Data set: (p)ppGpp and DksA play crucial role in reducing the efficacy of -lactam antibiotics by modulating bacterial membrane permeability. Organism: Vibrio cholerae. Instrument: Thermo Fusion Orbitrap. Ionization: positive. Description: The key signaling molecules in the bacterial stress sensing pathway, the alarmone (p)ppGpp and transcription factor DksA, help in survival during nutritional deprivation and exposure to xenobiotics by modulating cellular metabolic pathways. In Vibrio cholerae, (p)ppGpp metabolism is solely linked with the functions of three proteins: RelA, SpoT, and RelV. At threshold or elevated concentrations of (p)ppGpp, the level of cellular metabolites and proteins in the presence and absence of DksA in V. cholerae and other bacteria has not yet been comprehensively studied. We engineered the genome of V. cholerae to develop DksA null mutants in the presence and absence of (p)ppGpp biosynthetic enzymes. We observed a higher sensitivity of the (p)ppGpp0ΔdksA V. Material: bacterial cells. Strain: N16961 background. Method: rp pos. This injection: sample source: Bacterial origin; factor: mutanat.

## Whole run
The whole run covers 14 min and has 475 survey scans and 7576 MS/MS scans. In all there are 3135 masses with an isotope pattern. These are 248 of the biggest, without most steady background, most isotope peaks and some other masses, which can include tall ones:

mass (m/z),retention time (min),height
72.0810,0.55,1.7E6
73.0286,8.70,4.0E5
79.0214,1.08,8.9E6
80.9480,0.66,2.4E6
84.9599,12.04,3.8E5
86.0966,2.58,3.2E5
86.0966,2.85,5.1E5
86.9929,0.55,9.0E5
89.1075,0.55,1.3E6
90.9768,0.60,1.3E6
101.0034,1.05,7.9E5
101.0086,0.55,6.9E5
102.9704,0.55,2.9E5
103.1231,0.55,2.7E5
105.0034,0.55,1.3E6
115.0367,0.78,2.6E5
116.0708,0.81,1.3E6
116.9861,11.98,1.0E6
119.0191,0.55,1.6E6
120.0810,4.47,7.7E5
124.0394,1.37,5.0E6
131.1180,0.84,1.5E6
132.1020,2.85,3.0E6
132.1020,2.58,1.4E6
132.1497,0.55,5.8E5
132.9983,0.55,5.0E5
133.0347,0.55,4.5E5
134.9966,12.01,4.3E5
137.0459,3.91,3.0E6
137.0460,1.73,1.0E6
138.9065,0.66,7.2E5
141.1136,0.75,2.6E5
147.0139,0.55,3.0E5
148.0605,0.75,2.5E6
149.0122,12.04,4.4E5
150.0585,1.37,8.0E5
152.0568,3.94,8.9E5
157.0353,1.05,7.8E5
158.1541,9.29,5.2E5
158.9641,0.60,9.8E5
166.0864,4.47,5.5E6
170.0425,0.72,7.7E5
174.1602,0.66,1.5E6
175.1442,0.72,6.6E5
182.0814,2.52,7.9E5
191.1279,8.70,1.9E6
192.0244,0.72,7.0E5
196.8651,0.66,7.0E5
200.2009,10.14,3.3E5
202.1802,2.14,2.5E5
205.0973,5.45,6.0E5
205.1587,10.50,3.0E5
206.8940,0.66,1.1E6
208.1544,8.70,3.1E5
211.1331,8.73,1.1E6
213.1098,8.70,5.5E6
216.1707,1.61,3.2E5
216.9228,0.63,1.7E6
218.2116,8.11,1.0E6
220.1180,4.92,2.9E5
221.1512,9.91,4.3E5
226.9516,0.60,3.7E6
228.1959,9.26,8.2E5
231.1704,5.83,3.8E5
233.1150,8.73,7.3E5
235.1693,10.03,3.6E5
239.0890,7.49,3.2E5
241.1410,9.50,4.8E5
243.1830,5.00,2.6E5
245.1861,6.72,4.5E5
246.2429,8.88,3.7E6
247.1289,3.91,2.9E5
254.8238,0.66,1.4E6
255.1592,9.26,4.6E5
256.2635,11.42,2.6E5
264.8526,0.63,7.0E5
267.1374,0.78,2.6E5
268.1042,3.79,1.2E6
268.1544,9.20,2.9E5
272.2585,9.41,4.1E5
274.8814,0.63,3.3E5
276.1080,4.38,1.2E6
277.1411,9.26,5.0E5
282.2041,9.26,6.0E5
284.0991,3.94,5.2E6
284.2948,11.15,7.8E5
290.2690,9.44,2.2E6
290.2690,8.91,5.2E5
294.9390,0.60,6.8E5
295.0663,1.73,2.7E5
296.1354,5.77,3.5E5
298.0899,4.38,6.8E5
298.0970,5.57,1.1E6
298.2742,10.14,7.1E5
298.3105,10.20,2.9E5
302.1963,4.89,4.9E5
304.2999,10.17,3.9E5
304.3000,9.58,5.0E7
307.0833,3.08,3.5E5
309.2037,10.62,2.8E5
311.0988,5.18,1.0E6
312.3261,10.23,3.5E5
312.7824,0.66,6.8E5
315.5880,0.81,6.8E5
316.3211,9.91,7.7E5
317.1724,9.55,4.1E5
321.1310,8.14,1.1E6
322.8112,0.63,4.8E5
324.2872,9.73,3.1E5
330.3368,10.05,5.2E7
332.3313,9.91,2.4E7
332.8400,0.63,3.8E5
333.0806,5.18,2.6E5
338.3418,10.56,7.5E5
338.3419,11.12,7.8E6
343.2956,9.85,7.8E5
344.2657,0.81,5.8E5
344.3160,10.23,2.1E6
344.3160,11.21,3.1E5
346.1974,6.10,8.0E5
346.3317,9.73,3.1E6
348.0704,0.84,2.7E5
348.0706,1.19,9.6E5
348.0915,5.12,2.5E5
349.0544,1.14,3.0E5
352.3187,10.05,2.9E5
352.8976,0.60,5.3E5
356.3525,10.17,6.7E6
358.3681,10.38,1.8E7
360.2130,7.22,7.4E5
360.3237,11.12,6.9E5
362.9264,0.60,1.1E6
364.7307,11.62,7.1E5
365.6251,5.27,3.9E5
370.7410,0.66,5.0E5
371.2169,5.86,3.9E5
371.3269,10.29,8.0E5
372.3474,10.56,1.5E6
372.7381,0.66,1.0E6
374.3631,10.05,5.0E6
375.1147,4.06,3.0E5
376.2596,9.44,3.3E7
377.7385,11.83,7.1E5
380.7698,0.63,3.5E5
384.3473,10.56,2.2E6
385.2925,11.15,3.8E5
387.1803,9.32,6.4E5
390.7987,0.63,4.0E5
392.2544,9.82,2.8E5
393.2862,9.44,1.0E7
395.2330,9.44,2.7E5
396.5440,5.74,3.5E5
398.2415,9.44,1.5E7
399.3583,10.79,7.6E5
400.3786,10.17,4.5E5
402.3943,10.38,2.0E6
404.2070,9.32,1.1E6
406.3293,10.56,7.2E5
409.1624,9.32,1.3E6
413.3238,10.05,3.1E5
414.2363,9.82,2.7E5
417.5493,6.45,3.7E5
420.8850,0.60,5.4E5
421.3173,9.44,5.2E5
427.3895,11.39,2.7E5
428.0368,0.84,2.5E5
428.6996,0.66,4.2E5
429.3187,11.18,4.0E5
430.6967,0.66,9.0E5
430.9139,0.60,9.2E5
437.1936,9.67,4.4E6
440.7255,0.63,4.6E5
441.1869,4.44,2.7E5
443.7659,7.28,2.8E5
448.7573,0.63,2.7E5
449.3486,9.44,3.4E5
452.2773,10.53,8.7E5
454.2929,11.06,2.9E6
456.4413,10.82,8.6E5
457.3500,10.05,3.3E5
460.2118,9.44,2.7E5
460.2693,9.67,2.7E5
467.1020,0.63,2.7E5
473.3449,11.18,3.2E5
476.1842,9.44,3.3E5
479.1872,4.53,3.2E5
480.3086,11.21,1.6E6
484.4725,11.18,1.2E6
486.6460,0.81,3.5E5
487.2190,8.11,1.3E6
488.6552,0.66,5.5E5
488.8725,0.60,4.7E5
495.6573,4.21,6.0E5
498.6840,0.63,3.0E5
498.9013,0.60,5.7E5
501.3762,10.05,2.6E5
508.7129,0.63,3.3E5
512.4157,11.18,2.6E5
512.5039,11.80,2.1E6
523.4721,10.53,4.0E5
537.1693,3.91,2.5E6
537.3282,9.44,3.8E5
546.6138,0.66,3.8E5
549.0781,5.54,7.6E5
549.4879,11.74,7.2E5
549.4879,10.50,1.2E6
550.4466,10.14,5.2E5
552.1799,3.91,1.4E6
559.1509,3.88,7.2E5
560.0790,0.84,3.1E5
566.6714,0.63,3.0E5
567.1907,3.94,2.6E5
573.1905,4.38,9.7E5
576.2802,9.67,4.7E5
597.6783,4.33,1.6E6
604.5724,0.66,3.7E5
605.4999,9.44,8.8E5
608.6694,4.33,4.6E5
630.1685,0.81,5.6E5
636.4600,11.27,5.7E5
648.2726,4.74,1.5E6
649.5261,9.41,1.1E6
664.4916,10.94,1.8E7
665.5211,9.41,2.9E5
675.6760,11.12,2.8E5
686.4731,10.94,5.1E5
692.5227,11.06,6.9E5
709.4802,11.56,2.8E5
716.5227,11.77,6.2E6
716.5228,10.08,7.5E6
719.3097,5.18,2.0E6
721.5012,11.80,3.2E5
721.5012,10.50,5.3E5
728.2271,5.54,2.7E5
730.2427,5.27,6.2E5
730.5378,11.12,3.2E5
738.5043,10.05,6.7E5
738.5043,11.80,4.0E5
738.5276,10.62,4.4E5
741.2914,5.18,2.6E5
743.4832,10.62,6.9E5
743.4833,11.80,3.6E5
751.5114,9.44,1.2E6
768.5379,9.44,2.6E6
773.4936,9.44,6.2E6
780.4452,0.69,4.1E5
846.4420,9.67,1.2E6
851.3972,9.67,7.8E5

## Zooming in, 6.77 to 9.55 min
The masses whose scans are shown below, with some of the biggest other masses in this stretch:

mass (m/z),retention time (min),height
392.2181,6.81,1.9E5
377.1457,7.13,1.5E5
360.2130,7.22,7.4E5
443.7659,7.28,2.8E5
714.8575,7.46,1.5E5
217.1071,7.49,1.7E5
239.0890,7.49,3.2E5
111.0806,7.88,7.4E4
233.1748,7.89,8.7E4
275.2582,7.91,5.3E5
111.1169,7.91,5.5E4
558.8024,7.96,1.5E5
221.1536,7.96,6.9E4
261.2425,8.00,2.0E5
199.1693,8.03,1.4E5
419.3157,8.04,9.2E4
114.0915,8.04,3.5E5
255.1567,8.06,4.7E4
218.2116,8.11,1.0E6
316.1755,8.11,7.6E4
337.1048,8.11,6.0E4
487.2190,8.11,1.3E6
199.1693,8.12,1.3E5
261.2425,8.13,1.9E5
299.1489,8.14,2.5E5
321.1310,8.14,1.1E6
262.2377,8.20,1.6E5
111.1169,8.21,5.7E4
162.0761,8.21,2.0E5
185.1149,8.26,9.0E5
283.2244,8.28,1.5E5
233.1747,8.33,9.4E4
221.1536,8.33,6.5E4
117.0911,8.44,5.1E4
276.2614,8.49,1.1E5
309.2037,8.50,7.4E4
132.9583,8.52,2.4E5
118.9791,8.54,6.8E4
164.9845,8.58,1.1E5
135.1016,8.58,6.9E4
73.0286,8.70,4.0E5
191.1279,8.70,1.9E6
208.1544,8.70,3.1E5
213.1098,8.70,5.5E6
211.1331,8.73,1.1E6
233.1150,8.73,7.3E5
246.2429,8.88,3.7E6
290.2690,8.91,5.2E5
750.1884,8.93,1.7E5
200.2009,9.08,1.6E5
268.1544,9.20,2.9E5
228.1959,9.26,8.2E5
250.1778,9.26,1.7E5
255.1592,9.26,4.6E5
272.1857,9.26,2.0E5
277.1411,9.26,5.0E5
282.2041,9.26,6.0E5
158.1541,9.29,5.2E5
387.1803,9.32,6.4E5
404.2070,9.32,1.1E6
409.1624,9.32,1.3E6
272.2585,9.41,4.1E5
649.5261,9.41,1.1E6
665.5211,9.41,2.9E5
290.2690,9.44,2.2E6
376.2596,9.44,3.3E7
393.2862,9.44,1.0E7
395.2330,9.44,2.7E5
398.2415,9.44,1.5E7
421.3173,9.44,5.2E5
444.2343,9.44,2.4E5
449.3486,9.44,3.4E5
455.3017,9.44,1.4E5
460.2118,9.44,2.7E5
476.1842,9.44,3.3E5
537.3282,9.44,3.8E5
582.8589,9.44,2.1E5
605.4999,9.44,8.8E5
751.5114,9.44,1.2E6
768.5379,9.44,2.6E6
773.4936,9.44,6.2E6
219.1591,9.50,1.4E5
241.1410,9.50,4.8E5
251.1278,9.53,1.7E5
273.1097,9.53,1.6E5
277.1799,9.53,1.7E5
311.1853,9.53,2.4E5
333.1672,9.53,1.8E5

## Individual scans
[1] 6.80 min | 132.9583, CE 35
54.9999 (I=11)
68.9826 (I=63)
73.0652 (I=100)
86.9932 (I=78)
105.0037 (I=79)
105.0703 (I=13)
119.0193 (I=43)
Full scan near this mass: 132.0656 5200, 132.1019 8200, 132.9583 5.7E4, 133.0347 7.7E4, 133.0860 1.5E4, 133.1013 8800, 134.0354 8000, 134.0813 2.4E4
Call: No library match. No confident formula. The spectrum may be mixed.

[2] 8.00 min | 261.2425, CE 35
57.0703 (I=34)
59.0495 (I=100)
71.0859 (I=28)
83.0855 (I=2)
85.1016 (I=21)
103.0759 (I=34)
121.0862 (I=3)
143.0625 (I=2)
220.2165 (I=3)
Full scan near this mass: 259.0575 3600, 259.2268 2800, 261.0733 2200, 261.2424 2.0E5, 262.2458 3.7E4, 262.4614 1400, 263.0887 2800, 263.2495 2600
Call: C15H33O3+; most likely C15H32O3 as [M+H]+. No structure assigned. Class: Organooxygen compounds.
Annotated peaks:
- 57.0703 = C4H9+
- 59.0495 = C3H7O+
- 71.0859 = C5H11+
- 85.1016 = C6H13+
- 103.0759 = C5H11O2+
Possible structures for C15H32O3 [M+H]+ (probability):
- 1-[2-(2-methoxyethoxy)ethoxy]decane, CCCCCCCCCCOCCOCCOC: 45%
- something else: 55%

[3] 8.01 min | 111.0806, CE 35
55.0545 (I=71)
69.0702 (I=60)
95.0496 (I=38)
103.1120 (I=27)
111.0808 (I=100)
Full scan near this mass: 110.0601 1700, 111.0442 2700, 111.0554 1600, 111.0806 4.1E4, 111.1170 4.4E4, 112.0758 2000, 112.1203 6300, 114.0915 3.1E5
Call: Composition C7H11O+; not identified further.
Annotated peaks:
- 55.0545 = C4H7+ (C3H4O lost)
- 69.0702 = C5H9+ (C2H2O lost)
- 95.0496 = C6H7O+ (CH4 lost)
- 111.0808 = C7H11O+ precursor
Possible structures for C7H10O [M+H]+ (probability):
- 2,3-dimethylcyclobut-2-ene-1-carbaldehyde, CC1=C(C)C(C=O)C1: 24%
- 1-(3-methylcyclobut-2-en-1-yl)ethanone, CC(=O)C1C=C(C)C1: 20%
- 4,4-dimethylpenta-1,2-dien-1-one, CC(C)(C)C=C=C=O: 5%
- something else: 51%

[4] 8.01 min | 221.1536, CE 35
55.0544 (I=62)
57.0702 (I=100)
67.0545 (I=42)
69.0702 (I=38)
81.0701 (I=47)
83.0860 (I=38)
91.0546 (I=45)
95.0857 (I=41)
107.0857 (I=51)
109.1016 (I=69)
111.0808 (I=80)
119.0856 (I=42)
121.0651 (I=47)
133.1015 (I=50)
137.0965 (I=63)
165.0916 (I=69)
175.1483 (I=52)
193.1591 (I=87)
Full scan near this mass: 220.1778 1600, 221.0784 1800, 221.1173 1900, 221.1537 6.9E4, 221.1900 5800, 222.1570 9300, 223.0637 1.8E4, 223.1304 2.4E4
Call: Composition C14H21O2+; not identified further.
Annotated peaks:
- 55.0544 = C4H7+
- 57.0702 = C4H9+
- 67.0545 = C5H7+
- 69.0702 = C5H9+
- 81.0701 = C6H9+
- 83.0860 = C6H11+
- 91.0546 = C7H7+
- 95.0857 = C7H11+
- 107.0857 = C8H11+
- 109.1016 = C8H13+
- 111.0808 = C7H11O+
- 119.0856 = C9H11+
- 121.0651 = C8H9O+
- 133.1015 = C10H13+ (C4H8O2 lost)
- 137.0965 = C9H13O+ (C5H8O lost)
- 165.0916 = C10H13O2+ (C4H8 lost)
- 175.1483 = C13H19+ (CH2O2 lost)
- 193.1591 = C13H21O+ (CO lost)

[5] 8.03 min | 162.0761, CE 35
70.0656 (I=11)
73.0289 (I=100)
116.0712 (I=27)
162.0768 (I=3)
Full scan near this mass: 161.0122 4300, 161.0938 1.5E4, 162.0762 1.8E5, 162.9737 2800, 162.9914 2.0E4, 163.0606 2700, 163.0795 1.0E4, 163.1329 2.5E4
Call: Composition C6H12NO4+; not identified further.
Annotated peaks:
- 70.0656 = C4H8N+ (C2H4O4 lost)
- 73.0289 = C3H5O2+ (C3H7NO2 lost)
- 116.0712 = C5H10NO2+ (CH2O2 lost)
- 162.0768 = C6H12NO4+ precursor

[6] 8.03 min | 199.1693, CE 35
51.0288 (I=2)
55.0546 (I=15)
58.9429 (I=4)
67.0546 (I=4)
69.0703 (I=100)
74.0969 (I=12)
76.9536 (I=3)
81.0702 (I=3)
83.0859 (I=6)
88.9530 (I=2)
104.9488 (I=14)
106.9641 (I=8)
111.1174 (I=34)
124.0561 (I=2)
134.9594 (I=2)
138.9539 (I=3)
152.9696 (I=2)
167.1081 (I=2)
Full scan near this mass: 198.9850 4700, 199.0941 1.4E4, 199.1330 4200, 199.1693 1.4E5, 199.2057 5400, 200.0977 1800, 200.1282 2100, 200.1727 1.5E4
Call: Composition C12H23O2+; not identified further.
Annotated peaks:
- 55.0546 = C4H7+
- 69.0703 = C5H9+
- 83.0859 = C6H11+
- 111.1174 = C8H15+ (C4H8O2 lost)

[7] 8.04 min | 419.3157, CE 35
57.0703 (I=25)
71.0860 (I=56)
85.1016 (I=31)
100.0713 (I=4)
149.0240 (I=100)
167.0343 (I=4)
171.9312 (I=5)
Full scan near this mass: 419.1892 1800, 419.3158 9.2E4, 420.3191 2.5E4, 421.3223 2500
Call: Formula only (level 4): C26H42O4, [M+H]+.
Annotated peaks:
- 57.0703 = C4H9+
- 71.0860 = C5H11+
- 85.1016 = C6H13+
- 149.0240 = C8H5O3+
- 167.0343 = C8H7O4+

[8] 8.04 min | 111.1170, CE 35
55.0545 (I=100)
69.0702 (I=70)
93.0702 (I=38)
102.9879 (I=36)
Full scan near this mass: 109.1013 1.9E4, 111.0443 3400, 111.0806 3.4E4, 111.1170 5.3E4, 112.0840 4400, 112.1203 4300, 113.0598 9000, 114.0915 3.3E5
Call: Composition C8H15+; not identified further.
Annotated peaks:
- 55.0545 = C4H7+ (C4H8 lost)
- 69.0702 = C5H9+ (C3H6 lost)

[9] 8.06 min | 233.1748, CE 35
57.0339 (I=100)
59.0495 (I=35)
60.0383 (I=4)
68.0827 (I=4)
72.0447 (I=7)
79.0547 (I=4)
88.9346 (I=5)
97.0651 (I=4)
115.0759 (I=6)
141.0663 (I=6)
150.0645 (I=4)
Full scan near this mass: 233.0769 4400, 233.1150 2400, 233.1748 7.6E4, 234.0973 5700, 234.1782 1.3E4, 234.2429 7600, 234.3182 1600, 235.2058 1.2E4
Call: Composition C12H25O4+; not identified further.
Annotated peaks:
- 57.0339 = C3H5O+
- 59.0495 = C3H7O+
- 79.0547 = C6H7+
- 97.0651 = C6H9O+
- 115.0759 = C6H11O2+
Possible structures (probability):
- C=CCOCC(C)OCC(C)OCC(C)O as [M+H]+: 5%
- Tetrapropylene glycol, CC(O)COC(C)COC(C)COC(C)CO as [M+H-H2O]+: 5%
- something else: 90%

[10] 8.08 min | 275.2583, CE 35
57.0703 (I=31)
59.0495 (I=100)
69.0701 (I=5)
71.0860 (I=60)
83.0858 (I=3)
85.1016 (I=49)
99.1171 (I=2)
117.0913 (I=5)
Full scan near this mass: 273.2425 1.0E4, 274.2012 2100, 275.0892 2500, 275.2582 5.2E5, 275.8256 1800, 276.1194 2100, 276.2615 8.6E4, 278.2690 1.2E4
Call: C16H35O3+; most likely C16H34O3 as [M+H]+. No structure assigned.
Annotated peaks:
- 57.0703 = C4H9+
- 59.0495 = C3H7O+
- 69.0701 = C5H9+
- 71.0860 = C5H11+
- 85.1016 = C6H13+
- 117.0913 = C6H13O2+
Possible structures for C16H34O3 [M+H]+ (probability):
- 1-(1-decoxypropan-2-yloxy)propan-2-ol, CCCCCCCCCCOCC(C)OCC(C)O: 11%
- CC(C)CCCC(C)CCOCC(C)OCC(C)O (in silico): 8%
- something else: 81%

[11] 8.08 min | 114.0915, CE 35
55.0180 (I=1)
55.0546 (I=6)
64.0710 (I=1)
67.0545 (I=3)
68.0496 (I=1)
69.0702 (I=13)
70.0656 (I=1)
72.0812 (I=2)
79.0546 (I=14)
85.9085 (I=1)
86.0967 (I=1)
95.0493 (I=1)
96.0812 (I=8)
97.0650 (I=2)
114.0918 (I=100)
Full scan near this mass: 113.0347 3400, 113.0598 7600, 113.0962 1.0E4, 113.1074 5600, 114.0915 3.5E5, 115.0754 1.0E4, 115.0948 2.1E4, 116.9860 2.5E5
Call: Composition C6H12NO+; not identified further.
Annotated peaks:
- 55.0180 = C3H3O+ (C3H9N lost)
- 55.0546 = C4H7+ (C2H5NO lost)
- 67.0545 = C5H7+ (CH5NO lost)
- 68.0496 = C4H6N+ (C2H6O lost)
- 69.0702 = C5H9+ (CH3NO lost)
- 70.0656 = C4H8N+ (C2H4O lost)
- 72.0812 = C4H10N+ (C2H2O lost)
- 79.0546 = C6H7+ (H2O + NH3 lost)
- 86.0967 = C5H12N+ (CO lost)
- 96.0812 = C6H10N+ (H2O lost)
- 97.0650 = C6H9O+ (NH3 lost)
- 114.0918 = C6H12NO+ precursor

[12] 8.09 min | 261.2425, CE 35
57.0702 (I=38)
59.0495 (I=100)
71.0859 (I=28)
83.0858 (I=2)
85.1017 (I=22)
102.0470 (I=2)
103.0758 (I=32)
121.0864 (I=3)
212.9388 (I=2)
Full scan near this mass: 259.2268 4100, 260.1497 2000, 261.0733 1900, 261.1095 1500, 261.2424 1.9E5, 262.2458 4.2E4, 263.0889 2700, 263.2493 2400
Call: C15H33O3+; most likely C15H32O3 as [M+H]+. No structure assigned. Class: Organooxygen compounds.
Annotated peaks:
- 57.0702 = C4H9+
- 59.0495 = C3H7O+
- 71.0859 = C5H11+
- 85.1017 = C6H13+
- 103.0758 = C5H11O2+
Possible structures for C15H32O3 [M+H]+ (probability):
- 1-[2-(2-methoxyethoxy)ethoxy]decane, CCCCCCCCCCOCCOCCOC: 45%
- something else: 55%

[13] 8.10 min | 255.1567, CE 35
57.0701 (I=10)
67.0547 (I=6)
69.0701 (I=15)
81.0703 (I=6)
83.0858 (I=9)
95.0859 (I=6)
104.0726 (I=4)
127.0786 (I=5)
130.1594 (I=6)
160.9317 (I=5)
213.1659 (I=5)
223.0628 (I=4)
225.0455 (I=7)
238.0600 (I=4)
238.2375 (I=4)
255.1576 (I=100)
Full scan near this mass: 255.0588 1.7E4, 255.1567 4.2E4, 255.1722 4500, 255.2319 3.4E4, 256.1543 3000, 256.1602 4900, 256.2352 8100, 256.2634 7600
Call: Composition C12H24NaO4+; not identified further. This ion alone may not settle the call.
Annotated peaks:
- 57.0701 = C4H9+
- 67.0547 = C5H7+
- 69.0701 = C5H9+
- 81.0703 = C6H9+
- 83.0858 = C6H11+
- 95.0859 = C7H11+
- 255.1576 = C12H24NaO4+ precursor

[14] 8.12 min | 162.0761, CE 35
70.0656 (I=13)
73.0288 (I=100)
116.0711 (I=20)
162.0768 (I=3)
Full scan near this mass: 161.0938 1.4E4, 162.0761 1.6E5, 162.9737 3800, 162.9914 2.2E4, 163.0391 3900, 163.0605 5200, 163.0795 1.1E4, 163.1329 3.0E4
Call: Composition C6H12NO4+; not identified further.
Annotated peaks:
- 70.0656 = C4H8N+ (C2H4O4 lost)
- 73.0288 = C3H5O2+ (C3H7NO2 lost)
- 116.0711 = C5H10NO2+ (CH2O2 lost)
- 162.0768 = C6H12NO4+ precursor

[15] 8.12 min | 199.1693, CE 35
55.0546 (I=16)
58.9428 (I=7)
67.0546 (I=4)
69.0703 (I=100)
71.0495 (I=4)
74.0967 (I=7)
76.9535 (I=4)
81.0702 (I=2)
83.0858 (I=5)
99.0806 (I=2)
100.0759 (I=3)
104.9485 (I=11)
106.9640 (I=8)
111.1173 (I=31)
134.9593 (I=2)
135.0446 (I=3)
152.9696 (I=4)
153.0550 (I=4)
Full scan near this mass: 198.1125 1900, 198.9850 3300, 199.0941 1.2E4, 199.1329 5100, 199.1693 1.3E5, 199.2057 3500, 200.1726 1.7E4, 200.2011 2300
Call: Composition C12H23O2+; not identified further.
Annotated peaks:
- 55.0546 = C4H7+
- 69.0703 = C5H9+
- 83.0858 = C6H11+
- 111.1173 = C8H15+ (C4H8O2 lost)

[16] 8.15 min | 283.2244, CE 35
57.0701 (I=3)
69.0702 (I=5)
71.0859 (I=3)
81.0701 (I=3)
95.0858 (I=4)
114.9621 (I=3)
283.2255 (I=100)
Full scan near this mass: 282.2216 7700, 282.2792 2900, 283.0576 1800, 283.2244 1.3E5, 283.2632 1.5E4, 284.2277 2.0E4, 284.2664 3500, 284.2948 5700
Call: C15H32NaO3+; most likely C15H32O3 as [M+Na]+. No structure assigned. Class: Organooxygen compounds. This ion alone may not settle the call.
Annotated peaks:
- 57.0701 = C4H9+
- 69.0702 = C5H9+
- 71.0859 = C5H11+
- 81.0701 = C6H9+
- 95.0858 = C7H11+
- 283.2255 = C15H32NaO3+ precursor

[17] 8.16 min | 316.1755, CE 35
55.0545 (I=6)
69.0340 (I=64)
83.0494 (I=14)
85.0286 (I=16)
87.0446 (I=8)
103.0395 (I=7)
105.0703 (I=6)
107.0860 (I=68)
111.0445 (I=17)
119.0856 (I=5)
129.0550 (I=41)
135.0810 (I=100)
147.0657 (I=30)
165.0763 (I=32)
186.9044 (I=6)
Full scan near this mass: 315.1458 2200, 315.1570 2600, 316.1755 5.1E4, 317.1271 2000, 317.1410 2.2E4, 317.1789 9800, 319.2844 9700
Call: Composition C15H26NO6+; not identified further.
Annotated peaks:
- 55.0545 = C4H7+
- 69.0340 = C4H5O+
- 83.0494 = C5H7O+
- 85.0286 = C4H5O2+
- 87.0446 = C4H7O2+
- 103.0395 = C4H7O3+
- 105.0703 = C8H9+
- 107.0860 = C8H11+
- 111.0445 = C6H7O2+
- 119.0856 = C9H11+
- 129.0550 = C6H9O3+
- 135.0810 = C9H11O+
- 147.0657 = C6H11O4+
- 165.0763 = C6H13O5+

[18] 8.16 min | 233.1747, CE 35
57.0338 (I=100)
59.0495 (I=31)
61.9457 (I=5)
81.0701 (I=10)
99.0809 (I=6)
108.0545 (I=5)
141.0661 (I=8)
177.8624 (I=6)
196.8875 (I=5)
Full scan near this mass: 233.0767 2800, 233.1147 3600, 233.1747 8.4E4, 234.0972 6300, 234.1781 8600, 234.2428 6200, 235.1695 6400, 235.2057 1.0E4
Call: Composition C12H25O4+; not identified further.
Annotated peaks:
- 57.0338 = C3H5O+
- 59.0495 = C3H7O+
- 81.0701 = C6H9+
- 99.0809 = C6H11O+
Possible structures (probability):
- C=CCOCC(C)OCC(C)OCC(C)O as [M+H]+: 5%
- Tetrapropylene glycol, CC(O)COC(C)COC(C)COC(C)CO as [M+H-H2O]+: 5%
- something else: 90%

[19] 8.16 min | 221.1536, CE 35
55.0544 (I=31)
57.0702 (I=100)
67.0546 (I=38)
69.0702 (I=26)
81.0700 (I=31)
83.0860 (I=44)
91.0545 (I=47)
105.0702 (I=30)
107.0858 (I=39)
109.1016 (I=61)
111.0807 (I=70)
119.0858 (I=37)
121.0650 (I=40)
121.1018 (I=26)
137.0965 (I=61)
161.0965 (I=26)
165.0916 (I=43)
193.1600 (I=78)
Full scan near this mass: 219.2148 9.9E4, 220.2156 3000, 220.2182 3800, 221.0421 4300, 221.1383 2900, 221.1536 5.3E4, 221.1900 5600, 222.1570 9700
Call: Composition C14H21O2+; not identified further.
Annotated peaks:
- 55.0544 = C4H7+
- 57.0702 = C4H9+
- 67.0546 = C5H7+
- 69.0702 = C5H9+
- 81.0700 = C6H9+
- 83.0860 = C6H11+
- 91.0545 = C7H7+
- 105.0702 = C8H9+
- 107.0858 = C8H11+
- 109.1016 = C8H13+
- 111.0807 = C7H11O+
- 119.0858 = C9H11+
- 121.0650 = C8H9O+
- 121.1018 = C9H13+
- 137.0965 = C9H13O+ (C5H8O lost)
- 161.0965 = C11H13O+ (C3H8O lost)
- 165.0916 = C10H13O2+ (C4H8 lost)
- 193.1600 = C13H21O+ (CO lost)

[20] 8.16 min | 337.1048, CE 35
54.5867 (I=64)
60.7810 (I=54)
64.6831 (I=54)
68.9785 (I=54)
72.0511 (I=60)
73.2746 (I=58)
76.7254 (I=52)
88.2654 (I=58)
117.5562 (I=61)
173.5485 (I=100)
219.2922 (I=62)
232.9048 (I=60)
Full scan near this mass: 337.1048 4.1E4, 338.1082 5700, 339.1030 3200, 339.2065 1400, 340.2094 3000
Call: Elutes with scan 17, and the two masses fit one molecule, C15H22O6, as [M+NH4]+ there and [M+K]+ here. So this ion is probably C15H22KO6+.

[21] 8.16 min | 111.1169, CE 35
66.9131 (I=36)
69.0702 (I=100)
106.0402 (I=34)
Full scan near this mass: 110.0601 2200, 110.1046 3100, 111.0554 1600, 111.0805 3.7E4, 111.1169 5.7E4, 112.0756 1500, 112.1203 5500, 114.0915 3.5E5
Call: Composition C8H15+; not identified further.
Annotated peaks:
- 69.0702 = C5H9+ (C3H6 lost)
Possible structures (probability):
- 5-methyl-4-methylidenehex-1-ene, C=CCC(=C)C(C)C as [M+H]+: 7%
- 1-Octen-3-ol, C=CC(O)CCCCC as [M+H-H2O]+: 3%
- 1-methyl-2-methylidene-1-propan-2-ylcyclopropane, C=C1CC1(C)C(C)C as [M+H]+: 3%
- something else: 87%

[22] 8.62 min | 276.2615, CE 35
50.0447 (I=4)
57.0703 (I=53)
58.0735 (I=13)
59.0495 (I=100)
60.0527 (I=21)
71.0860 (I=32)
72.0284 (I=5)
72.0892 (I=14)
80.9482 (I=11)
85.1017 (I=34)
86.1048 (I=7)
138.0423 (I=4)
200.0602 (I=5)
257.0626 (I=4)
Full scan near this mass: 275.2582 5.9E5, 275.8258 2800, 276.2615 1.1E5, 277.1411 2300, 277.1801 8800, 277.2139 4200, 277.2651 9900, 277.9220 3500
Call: C16H35O3+; most likely C16H34O3 as [M+H]+. No structure assigned. What was isolated is the M+1 isotope of that ion.

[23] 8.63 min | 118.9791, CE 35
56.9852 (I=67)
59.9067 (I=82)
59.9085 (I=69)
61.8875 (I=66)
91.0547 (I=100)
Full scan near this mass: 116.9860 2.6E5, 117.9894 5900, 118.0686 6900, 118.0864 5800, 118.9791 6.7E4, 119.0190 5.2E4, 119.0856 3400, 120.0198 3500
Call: Reads as inorganic or metal-containing ion.

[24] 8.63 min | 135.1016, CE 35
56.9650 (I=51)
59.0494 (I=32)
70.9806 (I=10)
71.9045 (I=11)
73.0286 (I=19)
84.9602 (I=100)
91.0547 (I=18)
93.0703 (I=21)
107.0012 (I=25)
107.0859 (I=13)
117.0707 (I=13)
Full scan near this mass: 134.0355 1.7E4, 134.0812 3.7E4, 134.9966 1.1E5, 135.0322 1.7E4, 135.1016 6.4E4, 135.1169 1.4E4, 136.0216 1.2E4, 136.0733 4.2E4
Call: Tentative composition C6H15O3+. Much of the strong signal is not assigned to this ion. The spectrum may be mixed.

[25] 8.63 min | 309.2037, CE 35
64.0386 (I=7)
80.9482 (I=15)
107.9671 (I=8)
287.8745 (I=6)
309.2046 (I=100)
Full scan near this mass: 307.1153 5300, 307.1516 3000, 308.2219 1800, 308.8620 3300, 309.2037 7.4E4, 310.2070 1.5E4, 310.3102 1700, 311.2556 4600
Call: Composition C16H30NaO4+; not identified further. This ion alone may not settle the call.

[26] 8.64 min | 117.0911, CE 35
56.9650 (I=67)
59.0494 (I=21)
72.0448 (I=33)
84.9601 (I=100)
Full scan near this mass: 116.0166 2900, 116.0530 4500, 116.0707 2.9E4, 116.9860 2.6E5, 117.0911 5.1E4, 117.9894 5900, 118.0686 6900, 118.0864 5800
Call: C6H13O2+; most likely C6H12O2 as [M+H]+. No structure assigned. Much of the strong signal is not assigned to this ion. The spectrum may be mixed.

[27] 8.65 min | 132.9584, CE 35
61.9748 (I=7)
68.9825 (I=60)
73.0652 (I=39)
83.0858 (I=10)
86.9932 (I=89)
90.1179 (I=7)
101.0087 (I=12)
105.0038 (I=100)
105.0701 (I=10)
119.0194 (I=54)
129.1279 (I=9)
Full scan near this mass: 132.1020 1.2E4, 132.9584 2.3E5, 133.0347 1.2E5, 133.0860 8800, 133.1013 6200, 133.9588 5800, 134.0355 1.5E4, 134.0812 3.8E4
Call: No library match. No confident formula.

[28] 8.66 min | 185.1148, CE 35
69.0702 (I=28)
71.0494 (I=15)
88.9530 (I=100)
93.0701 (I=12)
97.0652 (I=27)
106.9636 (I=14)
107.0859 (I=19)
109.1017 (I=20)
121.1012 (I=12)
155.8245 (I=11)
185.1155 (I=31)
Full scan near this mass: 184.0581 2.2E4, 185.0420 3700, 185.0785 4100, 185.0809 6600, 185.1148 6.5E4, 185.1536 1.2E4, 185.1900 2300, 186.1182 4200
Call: Tentative composition C8H18NaO3+.

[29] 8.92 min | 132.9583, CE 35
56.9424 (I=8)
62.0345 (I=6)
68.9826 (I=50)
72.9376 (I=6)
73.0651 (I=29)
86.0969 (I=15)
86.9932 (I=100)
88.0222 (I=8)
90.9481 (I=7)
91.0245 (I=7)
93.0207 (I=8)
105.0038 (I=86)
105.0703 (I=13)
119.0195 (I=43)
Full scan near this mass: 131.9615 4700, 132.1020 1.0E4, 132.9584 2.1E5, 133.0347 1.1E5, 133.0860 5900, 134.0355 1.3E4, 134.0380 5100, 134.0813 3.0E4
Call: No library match. No confident formula.

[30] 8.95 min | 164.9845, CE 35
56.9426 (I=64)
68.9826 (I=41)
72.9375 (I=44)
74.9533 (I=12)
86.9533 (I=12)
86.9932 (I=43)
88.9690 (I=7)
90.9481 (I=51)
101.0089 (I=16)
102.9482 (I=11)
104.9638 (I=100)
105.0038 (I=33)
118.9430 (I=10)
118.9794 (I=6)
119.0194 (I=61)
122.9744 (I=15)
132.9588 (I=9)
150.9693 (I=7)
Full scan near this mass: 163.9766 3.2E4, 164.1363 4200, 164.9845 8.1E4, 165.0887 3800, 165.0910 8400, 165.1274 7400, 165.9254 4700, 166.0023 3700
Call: Reads as inorganic or metal-containing ion.

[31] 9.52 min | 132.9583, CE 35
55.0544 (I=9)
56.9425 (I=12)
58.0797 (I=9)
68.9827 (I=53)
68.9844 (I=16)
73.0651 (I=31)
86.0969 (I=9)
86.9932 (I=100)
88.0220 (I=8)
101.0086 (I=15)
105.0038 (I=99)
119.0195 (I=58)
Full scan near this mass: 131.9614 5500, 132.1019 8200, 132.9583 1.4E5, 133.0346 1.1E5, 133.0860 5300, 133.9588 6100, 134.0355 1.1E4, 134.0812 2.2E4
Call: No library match. No confident formula.

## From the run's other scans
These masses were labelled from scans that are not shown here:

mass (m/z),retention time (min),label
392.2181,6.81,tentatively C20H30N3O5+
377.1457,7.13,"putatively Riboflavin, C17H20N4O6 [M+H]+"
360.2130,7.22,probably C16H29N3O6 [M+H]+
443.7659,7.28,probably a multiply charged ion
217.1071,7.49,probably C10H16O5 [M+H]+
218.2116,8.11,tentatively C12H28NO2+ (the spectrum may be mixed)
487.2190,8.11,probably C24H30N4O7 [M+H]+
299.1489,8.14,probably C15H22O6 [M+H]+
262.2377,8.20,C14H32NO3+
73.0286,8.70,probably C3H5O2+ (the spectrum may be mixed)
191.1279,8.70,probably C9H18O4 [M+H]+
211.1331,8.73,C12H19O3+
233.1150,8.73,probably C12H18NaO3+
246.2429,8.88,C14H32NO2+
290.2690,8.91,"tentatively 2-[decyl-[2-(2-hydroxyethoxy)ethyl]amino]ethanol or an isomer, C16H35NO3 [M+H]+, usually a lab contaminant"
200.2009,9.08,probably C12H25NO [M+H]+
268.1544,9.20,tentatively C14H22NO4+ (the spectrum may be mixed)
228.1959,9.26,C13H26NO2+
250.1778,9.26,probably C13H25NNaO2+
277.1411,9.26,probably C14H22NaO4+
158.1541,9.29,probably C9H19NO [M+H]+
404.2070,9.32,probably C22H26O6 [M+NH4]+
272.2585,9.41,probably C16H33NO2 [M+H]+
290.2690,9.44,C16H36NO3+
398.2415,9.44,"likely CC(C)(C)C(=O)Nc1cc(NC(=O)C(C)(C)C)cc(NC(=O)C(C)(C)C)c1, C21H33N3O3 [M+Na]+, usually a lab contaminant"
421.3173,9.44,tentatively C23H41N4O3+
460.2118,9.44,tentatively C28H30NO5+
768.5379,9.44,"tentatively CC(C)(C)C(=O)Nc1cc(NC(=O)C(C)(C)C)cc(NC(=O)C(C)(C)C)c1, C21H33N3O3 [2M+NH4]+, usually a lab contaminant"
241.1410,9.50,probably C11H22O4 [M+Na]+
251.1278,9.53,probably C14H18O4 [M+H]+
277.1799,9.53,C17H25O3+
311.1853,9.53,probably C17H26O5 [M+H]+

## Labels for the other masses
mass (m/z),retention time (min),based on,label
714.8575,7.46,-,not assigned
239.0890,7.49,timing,probably [M+Na]+ of the molecule that gives 217.1071 (C10H16O5)
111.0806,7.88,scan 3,C7H11O+
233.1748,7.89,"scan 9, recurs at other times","C12H25O4+ (perhaps background, or a peak's tail)"
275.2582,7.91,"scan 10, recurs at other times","probably C16H34O3 [M+H]+ (perhaps background, or a peak's tail)"
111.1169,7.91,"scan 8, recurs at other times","C8H15+ (perhaps background, or a peak's tail)"
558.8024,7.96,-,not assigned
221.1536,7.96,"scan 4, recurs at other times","C14H21O2+ (perhaps background, or a peak's tail)"
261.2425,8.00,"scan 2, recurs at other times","probably C15H32O3 [M+H]+ (perhaps background, or a peak's tail)"
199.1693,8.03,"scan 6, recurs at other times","C12H23O2+ (perhaps background, or a peak's tail)"
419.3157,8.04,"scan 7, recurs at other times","probably C26H42O4 [M+H]+ (perhaps background, or a peak's tail)"
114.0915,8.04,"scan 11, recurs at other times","C6H12NO+ (perhaps background, or a peak's tail)"
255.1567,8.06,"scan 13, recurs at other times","probably C12H24NaO4+ (perhaps background, or a peak's tail)"
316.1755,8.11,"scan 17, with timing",probably [M+NH4]+ of the molecule that gives 299.1489 (C15H22O6)
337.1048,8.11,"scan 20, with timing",probably [M+K]+ of the molecule that gives 299.1489 (C15H22O6)
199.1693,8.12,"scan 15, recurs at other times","C12H23O2+ (perhaps background, or a peak's tail)"
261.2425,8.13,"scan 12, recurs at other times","probably C15H32O3 [M+H]+ (perhaps background, or a peak's tail)"
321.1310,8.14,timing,probably [M+Na]+ of the molecule that gives 299.1489 (C15H22O6)
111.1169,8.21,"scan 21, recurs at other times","C8H15+ (perhaps background, or a peak's tail)"
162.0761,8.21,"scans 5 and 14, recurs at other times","C6H12NO4+ (perhaps background, or a peak's tail)"
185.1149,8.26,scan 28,tentatively C8H18NaO3+
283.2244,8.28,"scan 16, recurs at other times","probably C15H32O3 [M+Na]+ (perhaps background, or a peak's tail)"
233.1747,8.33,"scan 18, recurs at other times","C12H25O4+ (perhaps background, or a peak's tail)"
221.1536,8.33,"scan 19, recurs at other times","C14H21O2+ (perhaps background, or a peak's tail)"
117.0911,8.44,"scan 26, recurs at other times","probably C6H12O2 [M+H]+ (the spectrum may be mixed) (perhaps background, or a peak's tail)"
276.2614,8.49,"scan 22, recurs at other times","perhaps an isotope peak of C16H35O3+ (perhaps background, or a peak's tail)"
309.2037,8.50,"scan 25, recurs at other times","probably C16H30NaO4+ (perhaps background, or a peak's tail)"
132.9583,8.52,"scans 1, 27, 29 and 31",not assigned
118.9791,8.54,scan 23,probably an inorganic or metal-containing ion
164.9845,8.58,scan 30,probably an inorganic or metal-containing ion
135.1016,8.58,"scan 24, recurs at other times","tentatively C6H15O3+ (the spectrum may be mixed) (perhaps background, or a peak's tail)"
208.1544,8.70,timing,probably [M+NH4]+ of the molecule that gives 191.1279 (C9H18O4)
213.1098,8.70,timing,probably [M+Na]+ of the molecule that gives 191.1279 (C9H18O4)
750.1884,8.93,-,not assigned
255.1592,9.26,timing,probably [M+H]+ of the molecule that gives 277.1411 (C14H22O4)
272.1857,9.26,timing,probably [M+NH4]+ of the molecule that gives 277.1411 (C14H22O4)
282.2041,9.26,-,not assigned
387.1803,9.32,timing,probably [M+H]+ of the molecule that gives 404.2070 (C22H26O6)
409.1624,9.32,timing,probably [M+Na]+ of the molecule that gives 404.2070 (C22H26O6)
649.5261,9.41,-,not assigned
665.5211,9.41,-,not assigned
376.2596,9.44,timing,"probably [M+H]+ of the molecule that gives 398.2415 (C21H33N3O3), usually a lab contaminant"
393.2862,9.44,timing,"probably [M+NH4]+ of the molecule that gives 398.2415 (C21H33N3O3), usually a lab contaminant"
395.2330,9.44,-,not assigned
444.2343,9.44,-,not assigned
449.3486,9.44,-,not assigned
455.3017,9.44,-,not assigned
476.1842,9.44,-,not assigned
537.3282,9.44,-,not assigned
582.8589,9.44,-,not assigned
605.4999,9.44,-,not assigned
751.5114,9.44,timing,"probably [2M+H]+ of the molecule that gives 398.2415 (C21H33N3O3), usually a lab contaminant"
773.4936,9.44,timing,"probably [2M+Na]+ of the molecule that gives 398.2415 (C21H33N3O3), usually a lab contaminant"
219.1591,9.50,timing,probably [M+H]+ of the molecule that gives 241.1410 (C11H22O4)
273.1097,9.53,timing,probably [M+Na]+ of the molecule that gives 251.1278 (C14H18O4)
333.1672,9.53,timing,probably [M+Na]+ of the molecule that gives 311.1853 (C17H26O5)

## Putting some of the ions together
- At 7.49 min, 2 masses probably come from one molecule, C10H16O5: 217.1071 [M+H]+ and 239.0890 [M+Na]+.
- At 8.14 min, 4 masses probably come from one molecule, C15H22O6: 299.1489 [M+H]+, 321.1310 [M+Na]+, 316.1755 [M+NH4]+ and 337.1048 [M+K]+.
- At 8.70 min, 3 masses probably come from one molecule, C9H18O4: 191.1279 [M+H]+, 213.1098 [M+Na]+ and 208.1544 [M+NH4]+.
- At 9.26 min, 3 masses probably come from one molecule, C14H22O4: 277.1411 [M+Na]+, 255.1592 [M+H]+ and 272.1857 [M+NH4]+.
- At 9.32 min, 3 masses probably come from one molecule, C22H26O6: 404.2070 [M+NH4]+, 387.1803 [M+H]+ and 409.1624 [M+Na]+.
- At 9.44 min, 5 masses probably come from one molecule, likely CC(C)(C)C(=O)Nc1cc(NC(=O)C(C)(C)C)cc(NC(=O)C(C)(C)C)c1 (C21H33N3O3), usually a lab contaminant: 398.2415 [M+Na]+, 376.2596 [M+H]+, 393.2862 [M+NH4]+, 751.5114 [2M+H]+ and 773.4936 [2M+Na]+.
- At 9.50 min, 2 masses probably come from one molecule, C11H22O4: 241.1410 [M+Na]+ and 219.1591 [M+H]+.
- At 9.53 min, 2 masses probably come from one molecule, C17H26O5: 311.1853 [M+H]+ and 333.1672 [M+Na]+.
- At 9.53 min, 2 masses probably come from one molecule, C14H18O4: 251.1278 [M+H]+ and 273.1097 [M+Na]+.